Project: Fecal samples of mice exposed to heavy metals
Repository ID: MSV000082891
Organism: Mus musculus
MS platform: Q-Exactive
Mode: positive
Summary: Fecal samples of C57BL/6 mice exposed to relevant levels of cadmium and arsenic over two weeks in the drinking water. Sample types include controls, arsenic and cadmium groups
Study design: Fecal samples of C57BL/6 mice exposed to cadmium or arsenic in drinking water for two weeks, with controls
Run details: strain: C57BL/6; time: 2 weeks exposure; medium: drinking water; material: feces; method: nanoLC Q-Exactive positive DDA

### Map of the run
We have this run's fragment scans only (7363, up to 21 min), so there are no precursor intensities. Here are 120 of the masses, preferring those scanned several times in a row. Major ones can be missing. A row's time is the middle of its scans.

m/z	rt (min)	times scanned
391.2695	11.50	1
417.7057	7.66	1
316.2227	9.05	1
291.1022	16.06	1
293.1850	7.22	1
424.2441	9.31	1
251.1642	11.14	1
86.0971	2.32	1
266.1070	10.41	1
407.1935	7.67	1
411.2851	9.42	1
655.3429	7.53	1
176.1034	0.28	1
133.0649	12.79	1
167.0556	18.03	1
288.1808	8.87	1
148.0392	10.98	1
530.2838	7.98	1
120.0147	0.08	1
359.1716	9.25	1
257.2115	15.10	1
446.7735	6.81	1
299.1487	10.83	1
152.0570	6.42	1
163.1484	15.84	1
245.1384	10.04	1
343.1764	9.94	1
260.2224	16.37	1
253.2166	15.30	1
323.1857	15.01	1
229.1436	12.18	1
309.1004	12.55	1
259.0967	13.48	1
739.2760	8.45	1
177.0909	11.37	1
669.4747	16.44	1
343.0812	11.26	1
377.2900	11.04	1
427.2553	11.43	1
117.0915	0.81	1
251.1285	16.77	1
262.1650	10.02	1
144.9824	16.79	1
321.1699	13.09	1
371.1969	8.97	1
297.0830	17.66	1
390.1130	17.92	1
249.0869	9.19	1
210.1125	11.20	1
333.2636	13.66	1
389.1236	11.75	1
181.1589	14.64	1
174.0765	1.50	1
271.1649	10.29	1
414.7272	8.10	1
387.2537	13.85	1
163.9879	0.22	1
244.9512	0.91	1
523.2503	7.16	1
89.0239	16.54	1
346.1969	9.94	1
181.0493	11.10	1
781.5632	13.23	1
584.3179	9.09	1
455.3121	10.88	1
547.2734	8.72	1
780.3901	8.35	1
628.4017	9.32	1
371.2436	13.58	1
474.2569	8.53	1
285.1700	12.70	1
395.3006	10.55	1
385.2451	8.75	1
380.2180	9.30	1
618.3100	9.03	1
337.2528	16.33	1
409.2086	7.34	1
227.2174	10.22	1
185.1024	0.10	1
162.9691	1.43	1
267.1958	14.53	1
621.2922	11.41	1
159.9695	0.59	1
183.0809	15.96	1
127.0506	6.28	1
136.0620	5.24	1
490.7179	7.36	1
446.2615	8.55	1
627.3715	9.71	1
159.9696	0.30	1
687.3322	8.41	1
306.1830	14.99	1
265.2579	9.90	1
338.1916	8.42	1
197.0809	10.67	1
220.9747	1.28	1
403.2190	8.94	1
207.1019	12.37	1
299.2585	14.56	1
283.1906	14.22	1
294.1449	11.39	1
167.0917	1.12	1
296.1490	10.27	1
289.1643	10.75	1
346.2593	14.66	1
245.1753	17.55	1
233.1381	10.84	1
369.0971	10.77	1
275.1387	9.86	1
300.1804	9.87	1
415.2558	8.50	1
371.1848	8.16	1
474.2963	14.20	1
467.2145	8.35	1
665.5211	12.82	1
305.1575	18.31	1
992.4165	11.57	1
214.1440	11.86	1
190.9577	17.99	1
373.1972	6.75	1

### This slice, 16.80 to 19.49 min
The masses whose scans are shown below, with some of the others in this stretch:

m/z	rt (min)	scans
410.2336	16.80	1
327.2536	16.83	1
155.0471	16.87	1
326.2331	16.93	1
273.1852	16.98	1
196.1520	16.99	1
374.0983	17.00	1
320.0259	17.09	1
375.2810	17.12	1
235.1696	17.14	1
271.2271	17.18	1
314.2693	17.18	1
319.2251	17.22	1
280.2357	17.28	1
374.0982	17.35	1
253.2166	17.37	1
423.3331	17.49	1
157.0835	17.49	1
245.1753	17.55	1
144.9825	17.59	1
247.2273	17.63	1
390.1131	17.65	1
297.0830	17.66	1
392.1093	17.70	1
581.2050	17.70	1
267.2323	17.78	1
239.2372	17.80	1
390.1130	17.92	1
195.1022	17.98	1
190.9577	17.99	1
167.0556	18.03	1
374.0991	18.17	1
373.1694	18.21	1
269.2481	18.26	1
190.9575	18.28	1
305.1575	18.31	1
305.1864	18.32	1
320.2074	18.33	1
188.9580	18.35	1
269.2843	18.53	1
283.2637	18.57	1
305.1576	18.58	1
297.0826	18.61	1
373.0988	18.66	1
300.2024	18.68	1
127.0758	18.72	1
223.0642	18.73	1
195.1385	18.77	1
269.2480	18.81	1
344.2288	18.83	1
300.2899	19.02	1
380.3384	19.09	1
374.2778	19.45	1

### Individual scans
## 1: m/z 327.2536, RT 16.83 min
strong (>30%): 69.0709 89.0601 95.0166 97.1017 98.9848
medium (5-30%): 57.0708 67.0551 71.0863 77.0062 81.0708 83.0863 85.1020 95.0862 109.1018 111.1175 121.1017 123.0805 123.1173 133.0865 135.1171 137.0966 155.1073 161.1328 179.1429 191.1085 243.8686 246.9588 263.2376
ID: Fragment formulas: 97.1017 C7H13+, 69.0709 C5H9+. C19H35O4+; most likely C19H34O4 as [M+H]+. No structure assigned. Estimated probability 0.73.

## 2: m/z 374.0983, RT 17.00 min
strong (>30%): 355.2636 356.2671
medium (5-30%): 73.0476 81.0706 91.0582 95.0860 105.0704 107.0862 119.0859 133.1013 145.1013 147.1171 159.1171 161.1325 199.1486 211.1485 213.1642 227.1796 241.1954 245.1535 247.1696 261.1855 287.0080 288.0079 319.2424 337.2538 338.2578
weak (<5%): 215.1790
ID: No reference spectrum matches. No confident formula. Low-mass fragments fit 159.1171 C12H15+, 147.1171 C11H15+, 145.1013 C11H13+, 107.0862 C8H11+, 95.0860 C7H11+.

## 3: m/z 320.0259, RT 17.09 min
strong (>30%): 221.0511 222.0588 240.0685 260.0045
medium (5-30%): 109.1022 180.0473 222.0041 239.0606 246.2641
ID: Fragment formulas: 260.0045 C9H10NO4S2+, 222.0588 C11H12NO2S+, 109.1022 C8H13+. C11H14NO6S2+; most likely C11H13NO6S2 as [M+H]+. No structure assigned. Estimated probability 0.71.

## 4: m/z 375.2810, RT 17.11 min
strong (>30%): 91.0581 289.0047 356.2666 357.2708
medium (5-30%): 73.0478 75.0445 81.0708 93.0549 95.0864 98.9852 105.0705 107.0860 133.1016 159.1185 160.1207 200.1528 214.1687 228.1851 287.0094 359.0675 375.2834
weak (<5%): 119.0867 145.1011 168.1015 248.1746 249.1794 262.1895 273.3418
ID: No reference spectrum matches. No confident formula. Precursor loses H2O to 357.2708. Low-mass fragments fit 133.1016 C10H13+, 105.0705 C8H9+, 95.0864 C7H11+, 93.0549 C3H9O3+, 75.0445 C3H7O2+.

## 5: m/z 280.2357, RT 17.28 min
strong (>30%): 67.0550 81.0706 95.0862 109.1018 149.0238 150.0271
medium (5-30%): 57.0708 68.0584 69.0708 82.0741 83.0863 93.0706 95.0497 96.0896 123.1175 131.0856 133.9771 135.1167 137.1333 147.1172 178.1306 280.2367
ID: Ion formula C18H31O2+; adduct and structure open. Estimated probability 0.98. Likely class: Fatty Acyls. The selected precursor is its M+1 isotope peak.

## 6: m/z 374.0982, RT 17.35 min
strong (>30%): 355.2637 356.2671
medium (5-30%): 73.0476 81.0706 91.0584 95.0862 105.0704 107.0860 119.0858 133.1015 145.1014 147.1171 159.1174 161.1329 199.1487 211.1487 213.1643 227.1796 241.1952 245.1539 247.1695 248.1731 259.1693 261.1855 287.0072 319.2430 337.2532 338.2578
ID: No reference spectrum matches. No confident formula. Low-mass fragments fit 159.1174 C12H15+, 147.1171 C11H15+, 145.1014 C11H13+, 133.1015 C10H13+, 107.0860 C8H11+.

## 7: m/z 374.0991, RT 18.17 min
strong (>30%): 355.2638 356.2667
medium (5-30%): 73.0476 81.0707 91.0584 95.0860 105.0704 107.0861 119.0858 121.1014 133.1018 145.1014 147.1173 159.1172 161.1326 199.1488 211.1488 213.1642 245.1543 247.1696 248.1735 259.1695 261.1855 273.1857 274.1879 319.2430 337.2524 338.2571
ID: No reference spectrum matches. No confident formula. Low-mass fragments fit 161.1326 C12H17+, 159.1172 C12H15+, 147.1173 C11H15+, 145.1014 C11H13+, 107.0861 C8H11+.

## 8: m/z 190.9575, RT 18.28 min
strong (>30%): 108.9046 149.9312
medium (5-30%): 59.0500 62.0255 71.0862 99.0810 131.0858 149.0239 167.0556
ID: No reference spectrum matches. No confident formula.

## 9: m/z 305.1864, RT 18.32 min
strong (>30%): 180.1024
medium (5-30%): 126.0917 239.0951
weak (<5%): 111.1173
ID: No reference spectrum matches. Tentative formulas, best first: C17H25N2O3+, score 0.42.

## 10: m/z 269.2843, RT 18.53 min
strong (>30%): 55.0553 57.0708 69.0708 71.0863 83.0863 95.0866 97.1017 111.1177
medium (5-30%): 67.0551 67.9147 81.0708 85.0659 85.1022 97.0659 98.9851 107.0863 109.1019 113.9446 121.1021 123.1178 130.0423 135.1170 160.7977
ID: Assigned ions: 97.1017 C7H13+, 83.0863 C6H11+, 69.0708 C5H9+. A weak lead: FOH 18:1, C18H36O, [M+H]+. Estimated probability 0.57.

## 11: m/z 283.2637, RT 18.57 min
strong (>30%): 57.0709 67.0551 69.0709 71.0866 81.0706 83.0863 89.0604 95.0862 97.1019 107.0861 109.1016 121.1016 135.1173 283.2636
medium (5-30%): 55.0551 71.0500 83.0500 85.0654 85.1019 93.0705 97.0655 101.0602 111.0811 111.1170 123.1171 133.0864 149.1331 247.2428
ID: Assigned ions: 95.0862 C7H11+, 81.0706 C6H9+, 69.0709 C5H9+, 57.0709 C4H9+. C18H35O2+; most likely C18H34O2 as [M+H]+. No structure assigned. Estimated probability 0.82.

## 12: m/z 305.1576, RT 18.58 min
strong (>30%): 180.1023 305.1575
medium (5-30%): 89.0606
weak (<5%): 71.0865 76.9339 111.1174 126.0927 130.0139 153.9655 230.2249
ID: Ion formula C12H26NaO7+; adduct and structure open. Another ion of the same compound would help confirm this.

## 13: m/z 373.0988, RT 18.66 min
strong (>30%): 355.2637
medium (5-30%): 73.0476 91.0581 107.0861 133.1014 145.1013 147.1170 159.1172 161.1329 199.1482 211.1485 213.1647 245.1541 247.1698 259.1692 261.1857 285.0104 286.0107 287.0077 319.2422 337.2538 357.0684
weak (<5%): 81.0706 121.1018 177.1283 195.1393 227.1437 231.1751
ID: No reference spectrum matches. No confident formula. Low-mass fragments fit 159.1172 C12H15+, 147.1170 C11H15+, 145.1013 C11H13+, 133.1014 C10H13+, 107.0861 C8H11+.

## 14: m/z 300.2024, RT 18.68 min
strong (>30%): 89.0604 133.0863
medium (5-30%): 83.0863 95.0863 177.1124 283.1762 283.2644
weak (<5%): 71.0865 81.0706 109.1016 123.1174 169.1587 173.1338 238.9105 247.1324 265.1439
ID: Assigned product ions: 283.1762 C12H27O7+, 133.0863 C6H13O3+, 89.0604 C4H9O2+. [M+NH4]+ of C12H26O7, probably Hexaethylene glycol, OCCOCCOCCOCCOCCOCCO. Estimated probability 0.89. Likely class: Organooxygen compounds.
Candidates for C12H26O7 [M+NH4]+, with the chance of each:
  Hexaethylene glycol, OCCOCCOCCOCCOCCOCCO: 89%
  none of these: 11%

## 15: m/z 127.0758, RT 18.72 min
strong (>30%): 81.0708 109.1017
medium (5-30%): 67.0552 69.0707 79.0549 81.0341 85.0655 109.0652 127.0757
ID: Fragment formulas: 109.0652 C7H9O+, 81.0708 C6H9+, 69.0707 C5H9+, 67.0552 C5H7+. C7H11O2+; most likely C7H10O2 as [M+H]+. No structure assigned. Estimated probability 0.76.
Candidates for C7H10O2 [M+H]+, with the chance of each:
  5-methylhex-4-ene-2,3-dione, CC(=O)C(=O)C=C(C)C: 16%
  [(1E,3E)-penta-1,3-dienyl] acetate, CC=CC=COC(C)=O: 5%
  none of these: 79%

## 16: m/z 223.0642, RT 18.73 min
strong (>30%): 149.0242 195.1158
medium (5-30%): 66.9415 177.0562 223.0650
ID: Probably not a sample metabolite as such: calcium adduct ion, CaC10H15O3+. A better scan would help confirm this. Estimated probability 0.78.

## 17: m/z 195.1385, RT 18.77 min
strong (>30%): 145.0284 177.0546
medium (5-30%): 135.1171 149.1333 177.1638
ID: Fragments: 149.1333 C11H17+, 135.1171 C10H15+. C12H19O2+; most likely C12H18O2 as [M+H]+. No structure assigned. Much of the strong signal is not assigned to this ion.

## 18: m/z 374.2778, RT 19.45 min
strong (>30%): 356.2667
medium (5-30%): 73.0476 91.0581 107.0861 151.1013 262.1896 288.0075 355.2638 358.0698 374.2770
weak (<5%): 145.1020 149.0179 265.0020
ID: Best ion formula, uncertain: C24H37O3+. The selected precursor is its M+1 isotope peak.

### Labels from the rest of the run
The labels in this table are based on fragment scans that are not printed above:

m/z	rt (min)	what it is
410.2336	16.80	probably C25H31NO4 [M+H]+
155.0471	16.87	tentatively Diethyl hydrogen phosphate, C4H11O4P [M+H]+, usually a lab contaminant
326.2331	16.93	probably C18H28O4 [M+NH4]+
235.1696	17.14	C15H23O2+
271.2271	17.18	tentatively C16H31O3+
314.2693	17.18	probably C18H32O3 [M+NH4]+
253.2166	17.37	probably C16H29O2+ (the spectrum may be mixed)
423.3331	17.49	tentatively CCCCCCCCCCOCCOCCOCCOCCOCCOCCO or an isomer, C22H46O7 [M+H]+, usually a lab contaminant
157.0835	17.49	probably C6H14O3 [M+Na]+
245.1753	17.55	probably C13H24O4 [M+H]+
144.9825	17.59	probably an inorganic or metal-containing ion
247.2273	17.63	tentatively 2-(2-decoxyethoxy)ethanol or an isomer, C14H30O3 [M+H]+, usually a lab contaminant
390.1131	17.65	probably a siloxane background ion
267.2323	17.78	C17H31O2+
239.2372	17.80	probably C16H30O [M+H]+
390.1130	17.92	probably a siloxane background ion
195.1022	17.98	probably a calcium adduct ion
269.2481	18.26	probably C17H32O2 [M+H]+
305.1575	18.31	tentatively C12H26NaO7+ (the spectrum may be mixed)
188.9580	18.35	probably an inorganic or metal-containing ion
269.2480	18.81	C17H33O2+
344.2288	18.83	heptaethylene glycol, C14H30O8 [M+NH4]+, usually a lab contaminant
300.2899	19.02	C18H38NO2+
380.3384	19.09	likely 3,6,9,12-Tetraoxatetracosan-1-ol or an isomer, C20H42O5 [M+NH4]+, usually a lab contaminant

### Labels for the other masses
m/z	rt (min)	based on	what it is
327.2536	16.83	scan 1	probably C19H34O4 [M+H]+
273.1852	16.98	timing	probably [M+H-2H2O]+ of the molecule that gives 326.2331 (C18H28O4)
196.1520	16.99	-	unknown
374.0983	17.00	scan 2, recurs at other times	unknown (perhaps background, or a peak's tail)
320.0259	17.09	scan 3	probably C11H13NO6S2 [M+H]+
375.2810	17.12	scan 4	unknown
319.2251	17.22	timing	probably [M+Na]+ of the molecule that gives 314.2693 (C18H32O3)
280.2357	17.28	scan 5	perhaps an isotope peak of C18H31O2+
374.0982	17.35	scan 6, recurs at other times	unknown (perhaps background, or a peak's tail)
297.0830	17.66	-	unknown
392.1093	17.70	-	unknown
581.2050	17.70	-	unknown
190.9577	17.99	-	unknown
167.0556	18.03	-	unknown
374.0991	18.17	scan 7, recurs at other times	unknown (perhaps background, or a peak's tail)
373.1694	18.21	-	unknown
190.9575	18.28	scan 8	unknown
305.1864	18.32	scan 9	unknown
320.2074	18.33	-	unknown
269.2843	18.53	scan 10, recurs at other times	tentatively FOH 18:1, C18H36O [M+H]+ (perhaps background, or a peak's tail)
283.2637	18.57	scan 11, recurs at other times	probably C18H34O2 [M+H]+ (perhaps background, or a peak's tail)
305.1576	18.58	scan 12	probably C12H26NaO7+
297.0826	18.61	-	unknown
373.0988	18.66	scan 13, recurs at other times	unknown (perhaps background, or a peak's tail)
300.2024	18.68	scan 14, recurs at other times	likely Hexaethylene glycol, C12H26O7 [M+NH4]+, usually a lab contaminant (perhaps background, or a peak's tail)
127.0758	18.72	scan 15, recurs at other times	probably C7H10O2 [M+H]+ (perhaps background, or a peak's tail)
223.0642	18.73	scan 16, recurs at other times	probably a calcium adduct ion (perhaps background, or a peak's tail)
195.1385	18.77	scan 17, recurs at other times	probably C12H18O2 [M+H]+ (the spectrum may be mixed) (perhaps background, or a peak's tail)
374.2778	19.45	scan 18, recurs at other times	perhaps an isotope peak of C24H37O3+ (perhaps background, or a peak's tail)

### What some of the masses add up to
- At 16.93 min, 2 masses probably come from one molecule, C18H28O4: 326.2331 [M+NH4]+ and 273.1852 [M+H-2H2O]+.
- At 17.18 min, 2 masses probably come from one molecule, C18H32O3: 314.2693 [M+NH4]+ and 319.2251 [M+Na]+.